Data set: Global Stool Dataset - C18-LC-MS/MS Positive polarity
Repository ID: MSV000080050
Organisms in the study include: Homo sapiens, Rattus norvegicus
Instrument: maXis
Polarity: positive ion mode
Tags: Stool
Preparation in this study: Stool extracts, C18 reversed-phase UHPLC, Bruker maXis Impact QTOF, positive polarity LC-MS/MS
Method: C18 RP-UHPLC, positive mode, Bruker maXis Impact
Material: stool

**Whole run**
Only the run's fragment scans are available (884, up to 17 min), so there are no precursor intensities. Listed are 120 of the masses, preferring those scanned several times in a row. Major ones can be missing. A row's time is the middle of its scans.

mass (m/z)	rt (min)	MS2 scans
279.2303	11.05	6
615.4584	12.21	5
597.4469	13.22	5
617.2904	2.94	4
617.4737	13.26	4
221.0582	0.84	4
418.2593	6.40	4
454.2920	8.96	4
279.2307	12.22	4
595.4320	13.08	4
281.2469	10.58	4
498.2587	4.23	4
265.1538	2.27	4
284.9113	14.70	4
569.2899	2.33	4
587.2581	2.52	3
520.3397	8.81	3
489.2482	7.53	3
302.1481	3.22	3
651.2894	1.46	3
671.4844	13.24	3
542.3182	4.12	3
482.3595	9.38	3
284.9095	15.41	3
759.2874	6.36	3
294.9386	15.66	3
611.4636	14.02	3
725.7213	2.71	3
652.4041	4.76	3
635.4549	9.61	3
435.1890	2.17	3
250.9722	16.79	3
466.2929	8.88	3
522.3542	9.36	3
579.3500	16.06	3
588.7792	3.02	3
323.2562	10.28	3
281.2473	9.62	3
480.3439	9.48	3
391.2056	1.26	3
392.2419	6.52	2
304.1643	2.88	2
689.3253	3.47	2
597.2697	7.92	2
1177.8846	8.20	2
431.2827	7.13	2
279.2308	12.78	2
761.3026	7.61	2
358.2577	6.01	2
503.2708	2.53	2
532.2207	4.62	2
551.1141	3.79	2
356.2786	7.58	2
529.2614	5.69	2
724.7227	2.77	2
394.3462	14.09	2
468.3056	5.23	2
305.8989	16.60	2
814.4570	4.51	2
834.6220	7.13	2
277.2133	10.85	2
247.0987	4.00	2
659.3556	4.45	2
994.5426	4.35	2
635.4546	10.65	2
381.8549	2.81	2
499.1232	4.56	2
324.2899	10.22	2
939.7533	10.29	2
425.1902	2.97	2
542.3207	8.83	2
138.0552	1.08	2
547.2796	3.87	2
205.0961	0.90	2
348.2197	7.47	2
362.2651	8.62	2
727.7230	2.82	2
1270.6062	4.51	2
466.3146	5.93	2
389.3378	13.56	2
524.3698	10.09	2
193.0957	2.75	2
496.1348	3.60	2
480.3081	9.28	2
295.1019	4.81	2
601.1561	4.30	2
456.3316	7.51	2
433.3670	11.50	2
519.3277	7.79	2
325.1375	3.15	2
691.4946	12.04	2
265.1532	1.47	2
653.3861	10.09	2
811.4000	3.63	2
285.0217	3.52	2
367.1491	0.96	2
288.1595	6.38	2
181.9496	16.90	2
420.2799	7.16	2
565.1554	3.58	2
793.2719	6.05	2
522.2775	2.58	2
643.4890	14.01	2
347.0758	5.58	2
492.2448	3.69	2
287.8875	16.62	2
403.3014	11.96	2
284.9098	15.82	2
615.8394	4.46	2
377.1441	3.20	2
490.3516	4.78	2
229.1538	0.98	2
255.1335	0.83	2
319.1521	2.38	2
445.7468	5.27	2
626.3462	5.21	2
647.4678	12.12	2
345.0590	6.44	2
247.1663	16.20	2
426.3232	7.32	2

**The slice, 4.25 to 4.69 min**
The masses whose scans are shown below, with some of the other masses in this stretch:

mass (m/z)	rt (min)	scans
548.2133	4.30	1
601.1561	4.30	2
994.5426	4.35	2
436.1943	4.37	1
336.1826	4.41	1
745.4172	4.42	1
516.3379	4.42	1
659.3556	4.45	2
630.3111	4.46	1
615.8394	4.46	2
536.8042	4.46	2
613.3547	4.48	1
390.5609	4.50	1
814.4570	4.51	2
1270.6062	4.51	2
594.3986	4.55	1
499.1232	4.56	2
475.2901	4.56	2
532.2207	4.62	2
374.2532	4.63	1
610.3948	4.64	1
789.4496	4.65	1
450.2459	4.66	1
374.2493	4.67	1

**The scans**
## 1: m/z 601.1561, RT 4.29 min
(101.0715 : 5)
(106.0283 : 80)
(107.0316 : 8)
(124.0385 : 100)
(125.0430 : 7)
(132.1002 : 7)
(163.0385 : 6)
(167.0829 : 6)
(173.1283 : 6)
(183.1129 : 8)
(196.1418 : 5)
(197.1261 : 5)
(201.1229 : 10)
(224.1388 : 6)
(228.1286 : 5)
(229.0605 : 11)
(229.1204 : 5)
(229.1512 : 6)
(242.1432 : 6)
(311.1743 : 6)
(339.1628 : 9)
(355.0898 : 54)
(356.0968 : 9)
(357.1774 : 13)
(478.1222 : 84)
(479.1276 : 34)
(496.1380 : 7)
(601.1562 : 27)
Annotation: [M+H]+ of C30H24N4O10; probably Nicofuranose, O=C(OCC1OC(O)(COC(=O)c2cccnc2)C(OC(=O)c2cccnc2)C1OC(=O)c1cccnc1)c1cccnc1 or a near isomer. Estimated probability 0.71.
Assigned peaks:
  601.1562 = C30H25N4O10+ precursor
  339.1628 = C22H19N4+
  229.1204 = C15H17O2+
  229.0605 = C12H9N2O3+
  163.0385 = C9H7O3+
  124.0385 = C6H6NO2+
  106.0283 = C6H4NO+
  101.0715 = C4H9N2O+
Ranked candidates for C30H24N4O10 [M+H]+:
  Nicofuranose, O=C(OCC1OC(O)(COC(=O)c2cccnc2)C(OC(=O)c2cccnc2)C1OC(=O)c1cccnc1)c1cccnc1: 0.36
  O=C(OC1C(O)C(O)C(OC(=O)c2cccnc2)C(OC(=O)c2cccnc2)C1OC(=O)c1cccnc1)c1cccnc1: 0.08
  O=C(OCC1OC(OC(=O)c2cccnc2)C(OC(=O)c2cccnc2)C(OC(=O)c2cccnc2)C1O)c1cccnc1 (in silico): 0.03
  O=C(OCC1OC(OC(=O)c2cccnc2)C(O)C(OC(=O)c2cccnc2)C1OC(=O)c1cccnc1)c1cccnc1 (in silico): 0.03
  none of these: 0.50

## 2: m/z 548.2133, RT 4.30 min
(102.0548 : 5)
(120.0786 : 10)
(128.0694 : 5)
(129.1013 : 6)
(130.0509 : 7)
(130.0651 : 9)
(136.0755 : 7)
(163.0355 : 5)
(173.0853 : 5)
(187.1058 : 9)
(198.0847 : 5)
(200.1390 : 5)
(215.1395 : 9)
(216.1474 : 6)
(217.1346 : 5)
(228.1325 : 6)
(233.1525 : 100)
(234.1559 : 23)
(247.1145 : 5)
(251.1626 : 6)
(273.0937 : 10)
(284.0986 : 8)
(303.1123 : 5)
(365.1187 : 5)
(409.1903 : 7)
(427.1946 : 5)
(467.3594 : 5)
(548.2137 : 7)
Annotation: Fragments with one fitting formula: 130.0651 C9H8N+, 102.0548 C4H8NO2+.

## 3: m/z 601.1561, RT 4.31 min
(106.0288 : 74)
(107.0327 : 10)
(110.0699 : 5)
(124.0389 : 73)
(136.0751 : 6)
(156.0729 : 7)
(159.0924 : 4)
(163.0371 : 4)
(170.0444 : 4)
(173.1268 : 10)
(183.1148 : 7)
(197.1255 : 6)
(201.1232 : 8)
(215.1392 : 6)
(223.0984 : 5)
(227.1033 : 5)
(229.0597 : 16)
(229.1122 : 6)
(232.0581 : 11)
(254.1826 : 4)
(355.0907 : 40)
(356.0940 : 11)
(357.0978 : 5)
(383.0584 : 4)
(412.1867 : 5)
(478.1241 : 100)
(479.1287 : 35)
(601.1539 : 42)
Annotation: [M+H]+ of C30H24N4O10; probably Nicofuranose, O=C(OCC1OC(O)(COC(=O)c2cccnc2)C(OC(=O)c2cccnc2)C1OC(=O)c1cccnc1)c1cccnc1 or a near isomer. Estimated probability 0.71.
Assigned peaks:
  601.1539 = C30H25N4O10+ precursor
  383.0584 = C17H11N4O7+
  229.0597 = C12H9N2O3+
  183.1148 = C14H15+
  170.0444 = C7H8NO4+
  159.0924 = C10H11N2+
  136.0751 = C8H10NO+
  124.0389 = C6H6NO2+
  110.0699 = C5H8N3+
  106.0288 = C6H4NO+
Ranked candidates for C30H24N4O10 [M+H]+:
  Nicofuranose, O=C(OCC1OC(O)(COC(=O)c2cccnc2)C(OC(=O)c2cccnc2)C1OC(=O)c1cccnc1)c1cccnc1: 0.36
  O=C(OC1C(O)C(O)C(OC(=O)c2cccnc2)C(OC(=O)c2cccnc2)C1OC(=O)c1cccnc1)c1cccnc1: 0.08
  O=C(OCC1OC(OC(=O)c2cccnc2)C(OC(=O)c2cccnc2)C(OC(=O)c2cccnc2)C1O)c1cccnc1 (in silico): 0.03
  O=C(OCC1OC(OC(=O)c2cccnc2)C(O)C(OC(=O)c2cccnc2)C1OC(=O)c1cccnc1)c1cccnc1 (in silico): 0.03
  none of these: 0.50

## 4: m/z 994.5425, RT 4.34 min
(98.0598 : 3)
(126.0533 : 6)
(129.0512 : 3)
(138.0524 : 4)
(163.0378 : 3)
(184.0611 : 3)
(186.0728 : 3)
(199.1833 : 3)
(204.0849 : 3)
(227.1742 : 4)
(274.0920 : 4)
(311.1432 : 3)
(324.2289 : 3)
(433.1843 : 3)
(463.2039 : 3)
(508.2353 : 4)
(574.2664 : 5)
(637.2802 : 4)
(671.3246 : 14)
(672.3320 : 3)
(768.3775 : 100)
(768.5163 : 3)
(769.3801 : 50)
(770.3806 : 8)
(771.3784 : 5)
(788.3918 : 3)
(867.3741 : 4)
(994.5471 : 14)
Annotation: Best ion formula, uncertain: C46H76N9O15+. Estimated probability 0.66.

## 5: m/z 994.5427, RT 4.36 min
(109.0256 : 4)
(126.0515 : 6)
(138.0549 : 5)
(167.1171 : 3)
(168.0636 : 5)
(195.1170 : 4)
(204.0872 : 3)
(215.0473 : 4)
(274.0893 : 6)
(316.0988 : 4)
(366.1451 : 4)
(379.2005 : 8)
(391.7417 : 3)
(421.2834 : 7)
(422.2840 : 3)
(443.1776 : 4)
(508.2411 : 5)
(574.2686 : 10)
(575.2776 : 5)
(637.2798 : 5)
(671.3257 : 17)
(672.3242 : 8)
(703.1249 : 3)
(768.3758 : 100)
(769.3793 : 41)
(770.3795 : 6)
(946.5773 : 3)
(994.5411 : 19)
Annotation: Best ion formula, uncertain: C46H76N9O15+. Estimated probability 0.66.
Assigned peaks:
  994.5411 = C46H76N9O15+ precursor
  138.0549 = C7H8NO2+

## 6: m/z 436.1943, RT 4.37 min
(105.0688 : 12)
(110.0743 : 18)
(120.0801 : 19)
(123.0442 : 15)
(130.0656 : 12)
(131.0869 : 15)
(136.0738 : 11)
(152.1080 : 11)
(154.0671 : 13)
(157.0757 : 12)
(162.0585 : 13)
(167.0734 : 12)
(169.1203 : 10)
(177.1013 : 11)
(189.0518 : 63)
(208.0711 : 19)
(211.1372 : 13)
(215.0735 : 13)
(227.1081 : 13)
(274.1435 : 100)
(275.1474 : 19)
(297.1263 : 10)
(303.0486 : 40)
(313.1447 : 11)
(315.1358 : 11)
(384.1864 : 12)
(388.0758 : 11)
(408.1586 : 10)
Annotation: Best ion formula, uncertain: C22H30NO8+. A better scan would help confirm this. Estimated probability 0.74.
Assigned peaks:
  313.1447 = C19H21O4+
  274.1435 = C16H20NO3+
  227.1081 = C15H15O2+
  215.0735 = C6H15O8+
  189.0518 = C11H9O3+
  169.1203 = C10H17O2+
  152.1080 = C9H14NO+
  136.0738 = C8H10NO+
  130.0656 = C9H8N+
  123.0442 = C7H7O2+
  120.0801 = C8H10N+
  105.0688 = C8H9+

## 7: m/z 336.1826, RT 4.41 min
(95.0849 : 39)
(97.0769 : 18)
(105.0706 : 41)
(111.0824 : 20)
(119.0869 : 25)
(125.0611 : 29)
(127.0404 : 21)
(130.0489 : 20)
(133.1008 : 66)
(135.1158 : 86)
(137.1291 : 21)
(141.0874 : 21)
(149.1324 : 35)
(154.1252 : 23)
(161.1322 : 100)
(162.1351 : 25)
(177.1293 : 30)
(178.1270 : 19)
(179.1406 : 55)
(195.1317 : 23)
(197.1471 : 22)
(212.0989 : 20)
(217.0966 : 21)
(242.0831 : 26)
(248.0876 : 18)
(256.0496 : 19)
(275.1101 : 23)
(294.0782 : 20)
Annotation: Mass differences fit C8H13NO5 to 133.1008. Fragments with one fitting formula: 149.1324 C11H17+, 97.0769 C5H9N2+.

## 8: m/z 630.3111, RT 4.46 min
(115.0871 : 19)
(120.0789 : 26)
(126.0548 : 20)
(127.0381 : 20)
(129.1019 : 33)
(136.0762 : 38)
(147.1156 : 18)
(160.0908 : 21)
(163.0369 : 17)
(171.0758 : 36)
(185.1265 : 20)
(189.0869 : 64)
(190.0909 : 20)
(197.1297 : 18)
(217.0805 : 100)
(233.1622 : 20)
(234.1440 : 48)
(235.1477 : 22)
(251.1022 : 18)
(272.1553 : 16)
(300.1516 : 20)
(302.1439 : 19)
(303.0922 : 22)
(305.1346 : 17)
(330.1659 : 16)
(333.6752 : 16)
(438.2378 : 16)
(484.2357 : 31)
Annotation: Best ion formula, uncertain: C31H44N5O9+. The call may need more than this one scan. Estimated probability 0.57.
Assigned peaks:
  272.1553 = C7H22N5O6+
  251.1022 = C12H15N2O4+
  234.1440 = C9H20N3O4+
  217.0805 = C8H13N2O5+
  189.0869 = C7H13N2O4+
  171.0758 = C7H11N2O3+
  147.1156 = C11H15+
  136.0762 = C8H10NO+
  129.1019 = C6H13N2O+
  127.0381 = C6H7O3+
  126.0548 = C6H8NO2+
  120.0789 = C8H10N+
  115.0871 = C5H11N2O+

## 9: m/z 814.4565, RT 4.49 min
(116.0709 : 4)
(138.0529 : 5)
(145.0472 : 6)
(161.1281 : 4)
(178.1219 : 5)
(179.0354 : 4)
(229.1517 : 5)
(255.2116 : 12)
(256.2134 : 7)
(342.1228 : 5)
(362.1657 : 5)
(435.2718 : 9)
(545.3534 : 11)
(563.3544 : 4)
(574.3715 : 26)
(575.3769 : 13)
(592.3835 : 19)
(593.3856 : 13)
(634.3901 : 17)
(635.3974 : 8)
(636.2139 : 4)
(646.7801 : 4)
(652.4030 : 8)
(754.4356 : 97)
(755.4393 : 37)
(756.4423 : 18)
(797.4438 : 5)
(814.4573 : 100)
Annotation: Mass differences fit C2H4O2 to 754.4356, C6H12O6 to 634.3901.

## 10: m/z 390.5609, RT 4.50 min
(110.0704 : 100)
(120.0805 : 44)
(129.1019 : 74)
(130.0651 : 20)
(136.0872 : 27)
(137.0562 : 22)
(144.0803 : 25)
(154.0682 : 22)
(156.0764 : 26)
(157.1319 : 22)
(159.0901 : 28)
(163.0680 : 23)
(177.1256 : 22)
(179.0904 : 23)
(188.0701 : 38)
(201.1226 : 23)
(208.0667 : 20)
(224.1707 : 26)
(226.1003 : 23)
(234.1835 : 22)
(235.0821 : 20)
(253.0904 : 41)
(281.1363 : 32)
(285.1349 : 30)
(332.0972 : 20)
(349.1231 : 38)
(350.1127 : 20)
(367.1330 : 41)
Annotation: Fragments with one fitting formula: 130.0651 C9H8N+. Possible markers: 130.0651 (indole methylene).

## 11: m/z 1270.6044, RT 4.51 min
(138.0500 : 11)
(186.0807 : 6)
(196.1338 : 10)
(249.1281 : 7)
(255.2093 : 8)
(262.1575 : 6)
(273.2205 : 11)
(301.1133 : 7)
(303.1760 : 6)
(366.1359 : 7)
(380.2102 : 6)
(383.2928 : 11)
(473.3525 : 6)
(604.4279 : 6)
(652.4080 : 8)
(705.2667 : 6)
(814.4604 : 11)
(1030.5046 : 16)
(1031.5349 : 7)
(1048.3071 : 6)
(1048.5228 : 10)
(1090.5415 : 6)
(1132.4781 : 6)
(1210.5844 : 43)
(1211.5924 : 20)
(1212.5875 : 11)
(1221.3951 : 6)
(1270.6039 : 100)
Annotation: Likely formula C58H95NO29 ([M+H]+, ion C58H96NO29+). Estimated probability 0.76.
Assigned peaks:
  1270.6039 = C58H96NO29+ precursor
  1211.5924 = C57H95O27+ loss of CHNO2
  1210.5844 = C56H92NO27+ loss of C2H4O2
  1090.5415 = C52H84NO23+
  1030.5046 = C46H80NO24+
  383.2928 = C26H39O2+
  301.1133 = C10H21O10+
  273.2205 = C19H29O+
  262.1575 = C19H20N+
  255.2093 = C19H27+
  249.1281 = C18H17O+
  196.1338 = C11H18NO2+
Ranked candidates for C58H95NO29 [M+H]+:
  Esculeoside A, CC(=O)OC1CC(COC2OC(CO)C(O)C(O)C2O)CNC12OC1CC3C4CCC5CC(OC6OC(CO)C(OC7OC(CO)C(O)C(OC8OCC(O)C(O)C8O)C7OC7OC(CO)C(O)C(O)C7O)C(O)C6O)CCC5(C)C4CCC3(C)C1C2C: 0.44
  none of these: 0.56

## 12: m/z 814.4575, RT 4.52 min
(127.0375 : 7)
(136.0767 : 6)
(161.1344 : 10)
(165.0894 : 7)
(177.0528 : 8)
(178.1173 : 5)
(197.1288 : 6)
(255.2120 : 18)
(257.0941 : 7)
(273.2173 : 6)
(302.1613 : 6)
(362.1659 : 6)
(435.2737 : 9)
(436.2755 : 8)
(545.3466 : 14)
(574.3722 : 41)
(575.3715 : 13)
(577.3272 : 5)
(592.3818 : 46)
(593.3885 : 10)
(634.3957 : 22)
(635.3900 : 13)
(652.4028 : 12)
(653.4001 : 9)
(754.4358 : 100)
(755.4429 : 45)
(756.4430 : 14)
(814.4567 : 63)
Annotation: Mass differences fit C2H4O2 to 754.4358, C6H10O5 to 652.4028, C6H12O6 to 634.3957.

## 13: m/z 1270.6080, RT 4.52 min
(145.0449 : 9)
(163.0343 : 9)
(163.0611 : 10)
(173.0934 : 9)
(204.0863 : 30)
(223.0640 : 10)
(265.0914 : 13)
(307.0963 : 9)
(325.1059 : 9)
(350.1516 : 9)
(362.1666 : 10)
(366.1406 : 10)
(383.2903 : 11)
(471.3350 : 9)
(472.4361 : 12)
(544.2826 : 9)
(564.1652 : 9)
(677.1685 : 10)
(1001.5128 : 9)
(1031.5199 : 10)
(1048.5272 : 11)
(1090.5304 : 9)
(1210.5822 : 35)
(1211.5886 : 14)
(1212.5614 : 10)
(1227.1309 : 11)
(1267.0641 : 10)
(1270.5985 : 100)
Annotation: [M+H]+ of C58H95NO29; a weak lead is Esculeoside A, CC(=O)OC1CC(COC2OC(CO)C(O)C(O)C2O)CNC12OC1CC3C4CCC5CC(OC6OC(CO)C(OC7OC(CO)C(O)C(OC8OCC(O)C(O)C8O)C7OC7OC(CO)C(O)C(O)C7O)C(O)C6O)CCC5(C)C4CCC3(C)C1C2C or something close to it. Estimated probability 0.67.
Assigned peaks:
  1270.5985 = C58H96NO29+ precursor
  1212.5614 = C55H90NO28+ loss of C3H6O
  1210.5822 = C56H92NO27+ loss of C2H4O2
  1031.5199 = C47H83O24+
  1001.5128 = C46H81O23+
  472.4361 = C28H58NO4+
  471.3350 = C26H47O7+
  383.2903 = C26H39O2+
  366.1406 = C14H24NO10+
  362.1666 = C12H28NO11+
  350.1516 = C25H20NO+
  325.1059 = C19H17O5+
  307.0963 = C19H15O4+
  265.0914 = C10H17O8+
  204.0863 = C8H14NO5+
  163.0611 = C6H11O5+

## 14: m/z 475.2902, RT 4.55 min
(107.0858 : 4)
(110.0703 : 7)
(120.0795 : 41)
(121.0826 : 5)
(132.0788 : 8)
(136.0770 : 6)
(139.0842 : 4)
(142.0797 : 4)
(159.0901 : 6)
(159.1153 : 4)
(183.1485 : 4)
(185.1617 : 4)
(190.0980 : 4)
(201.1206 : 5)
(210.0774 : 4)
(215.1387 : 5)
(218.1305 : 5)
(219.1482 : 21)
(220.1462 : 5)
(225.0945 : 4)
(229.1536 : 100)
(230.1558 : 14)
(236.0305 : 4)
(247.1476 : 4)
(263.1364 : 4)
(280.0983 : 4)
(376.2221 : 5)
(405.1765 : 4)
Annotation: Likely formula C25H38N4O5 ([M+H]+, ion C25H39N4O5+). Estimated probability 0.93.
Assigned peaks:
  376.2221 = C20H30N3O4+ loss of C5H9NO
  247.1476 = C19H19+
  236.0305 = C9H6N3O5+
  229.1536 = C11H21N2O3+
  219.1482 = C13H19N2O+
  215.1387 = C10H19N2O3+
  201.1206 = C9H17N2O3+
  190.0980 = C10H12N3O+
  159.0901 = C10H11N2+
  132.0788 = C9H10N+
  120.0795 = C8H10N+
  110.0703 = C5H8N3+
  107.0858 = C8H11+
Ranked candidates for C25H38N4O5 [M+H]+:
  CCC(C)C(NC(=O)C1CCCN1C(=O)C(Cc1ccccc1)NC(=O)C(N)C(C)C)C(=O)O (in silico): 0.12
  CC(C)CC(NC(=O)C1CCCN1C(=O)C(Cc1ccccc1)NC(=O)C(N)C(C)C)C(=O)O (in silico): 0.05
  none of these: 0.83

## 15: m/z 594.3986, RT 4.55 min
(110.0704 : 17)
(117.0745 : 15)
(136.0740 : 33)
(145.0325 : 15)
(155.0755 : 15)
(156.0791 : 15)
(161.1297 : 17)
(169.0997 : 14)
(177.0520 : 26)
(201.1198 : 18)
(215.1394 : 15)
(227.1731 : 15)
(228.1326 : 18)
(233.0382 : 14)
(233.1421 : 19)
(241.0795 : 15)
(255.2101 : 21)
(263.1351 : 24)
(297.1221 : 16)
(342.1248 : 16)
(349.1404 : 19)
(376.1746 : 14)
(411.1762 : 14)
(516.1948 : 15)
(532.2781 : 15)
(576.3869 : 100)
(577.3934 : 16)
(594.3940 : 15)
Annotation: Best ion formula, uncertain: C33H56NO8+. A better scan would help confirm this. Estimated probability 0.73.
Assigned peaks:
  594.3940 = C33H56NO8+ precursor
  576.3869 = C33H54NO7+ loss of H2O
  255.2101 = C19H27+
  177.0520 = C10H9O3+
  169.0997 = C13H13+
  156.0791 = C11H10N+
  136.0740 = C8H10NO+

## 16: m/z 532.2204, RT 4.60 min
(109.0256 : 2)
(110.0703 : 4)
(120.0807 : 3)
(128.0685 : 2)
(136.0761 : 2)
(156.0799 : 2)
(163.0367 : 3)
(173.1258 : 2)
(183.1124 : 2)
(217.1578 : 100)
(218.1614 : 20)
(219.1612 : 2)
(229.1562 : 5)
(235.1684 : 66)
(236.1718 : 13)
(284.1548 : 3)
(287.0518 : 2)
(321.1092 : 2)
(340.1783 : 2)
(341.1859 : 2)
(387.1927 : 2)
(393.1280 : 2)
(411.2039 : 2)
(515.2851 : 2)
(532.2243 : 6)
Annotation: Best ion formula, uncertain: C24H38NO10S+. Estimated probability 0.67.
Assigned peaks:
  532.2243 = C24H38NO10S+ precursor
  235.1684 = C15H23O2+
  229.1562 = C16H21O+
  217.1578 = C15H21O+

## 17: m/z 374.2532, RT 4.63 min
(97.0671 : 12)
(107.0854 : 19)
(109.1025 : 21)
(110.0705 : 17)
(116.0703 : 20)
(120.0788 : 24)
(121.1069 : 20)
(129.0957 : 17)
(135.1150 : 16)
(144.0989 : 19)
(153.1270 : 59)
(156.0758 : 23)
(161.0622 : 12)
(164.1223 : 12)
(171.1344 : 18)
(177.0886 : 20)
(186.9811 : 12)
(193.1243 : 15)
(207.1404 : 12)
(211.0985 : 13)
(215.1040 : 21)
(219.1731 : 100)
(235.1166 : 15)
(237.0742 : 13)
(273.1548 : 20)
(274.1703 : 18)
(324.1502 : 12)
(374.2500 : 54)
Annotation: Fragments with one fitting formula: 116.0703 C5H10NO2+, 109.1025 C8H13+.

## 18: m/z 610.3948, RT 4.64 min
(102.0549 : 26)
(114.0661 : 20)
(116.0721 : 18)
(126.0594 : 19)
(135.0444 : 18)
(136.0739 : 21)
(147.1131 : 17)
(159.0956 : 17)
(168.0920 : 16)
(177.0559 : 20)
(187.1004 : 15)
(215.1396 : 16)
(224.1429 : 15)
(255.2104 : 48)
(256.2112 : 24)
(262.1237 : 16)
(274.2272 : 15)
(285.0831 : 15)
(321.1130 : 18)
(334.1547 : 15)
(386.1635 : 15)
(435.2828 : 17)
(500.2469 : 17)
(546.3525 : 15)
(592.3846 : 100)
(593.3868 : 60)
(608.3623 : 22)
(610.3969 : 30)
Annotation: Likely formula C33H55NO9 ([M+H]+, ion C33H56NO9+). Estimated probability 0.85. Class: Steroids and steroid derivatives. A better scan would help confirm this.
Assigned peaks:
  610.3969 = C33H56NO9+ precursor
  592.3846 = C33H54NO8+ loss of H2O
  321.1130 = C20H17O4+
  262.1237 = C18H16NO+
  255.2104 = C19H27+
  224.1429 = C16H18N+
  136.0739 = C8H10NO+
  135.0444 = C8H7O2+
  102.0549 = C4H8NO2+
Ranked candidates for C33H55NO9 [M+H]+:
  CC1C2C(CC3C4CCC5CC(OC6OC(CO)C(O)C(O)C6O)CCC5(C)C4CCC32C)OC12NCC(CO)CC2O (in silico): 0.15
  none of these: 0.85

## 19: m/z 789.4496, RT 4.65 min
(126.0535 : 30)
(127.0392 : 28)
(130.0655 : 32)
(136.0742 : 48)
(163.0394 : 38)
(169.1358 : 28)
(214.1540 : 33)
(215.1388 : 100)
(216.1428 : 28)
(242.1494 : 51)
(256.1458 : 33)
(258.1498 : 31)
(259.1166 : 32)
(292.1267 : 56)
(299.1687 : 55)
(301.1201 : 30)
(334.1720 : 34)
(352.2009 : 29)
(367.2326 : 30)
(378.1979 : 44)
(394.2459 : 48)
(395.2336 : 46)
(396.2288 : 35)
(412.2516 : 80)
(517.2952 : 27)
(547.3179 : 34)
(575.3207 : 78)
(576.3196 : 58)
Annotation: Likely formula C38H60N8O10 ([M+H]+, ion C38H61N8O10+). A better scan would help confirm this. Estimated probability 0.75.
Assigned peaks:
  256.1458 = C15H18N3O+
  242.1494 = C11H20N3O3+
  215.1388 = C10H19N2O3+
  214.1540 = C10H20N3O2+
  163.0394 = C9H7O3+
  136.0742 = C8H10NO+
  130.0655 = C9H8N+
  127.0392 = C6H7O3+

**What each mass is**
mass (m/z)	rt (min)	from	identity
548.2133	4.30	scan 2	no label
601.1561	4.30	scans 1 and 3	likely Nicofuranose or an isomer, C30H24N4O10 [M+H]+
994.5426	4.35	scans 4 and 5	tentatively C46H76N9O15+
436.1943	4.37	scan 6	tentatively C22H30NO8+
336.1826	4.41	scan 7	no label
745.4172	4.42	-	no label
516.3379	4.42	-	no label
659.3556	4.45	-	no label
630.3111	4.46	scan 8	tentatively C31H44N5O9+
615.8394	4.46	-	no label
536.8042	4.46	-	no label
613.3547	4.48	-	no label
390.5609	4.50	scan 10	no label
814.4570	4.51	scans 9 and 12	no label
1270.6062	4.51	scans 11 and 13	tentatively Esculeoside A or an isomer, C58H95NO29 [M+H]+
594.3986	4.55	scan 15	tentatively C33H56NO8+
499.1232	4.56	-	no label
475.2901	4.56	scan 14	probably C25H38N4O5 [M+H]+
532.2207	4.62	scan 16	tentatively C24H38NO10S+
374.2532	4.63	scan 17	no label
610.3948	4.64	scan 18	probably C33H55NO9 [M+H]+
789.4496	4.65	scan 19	probably C38H60N8O10 [M+H]+
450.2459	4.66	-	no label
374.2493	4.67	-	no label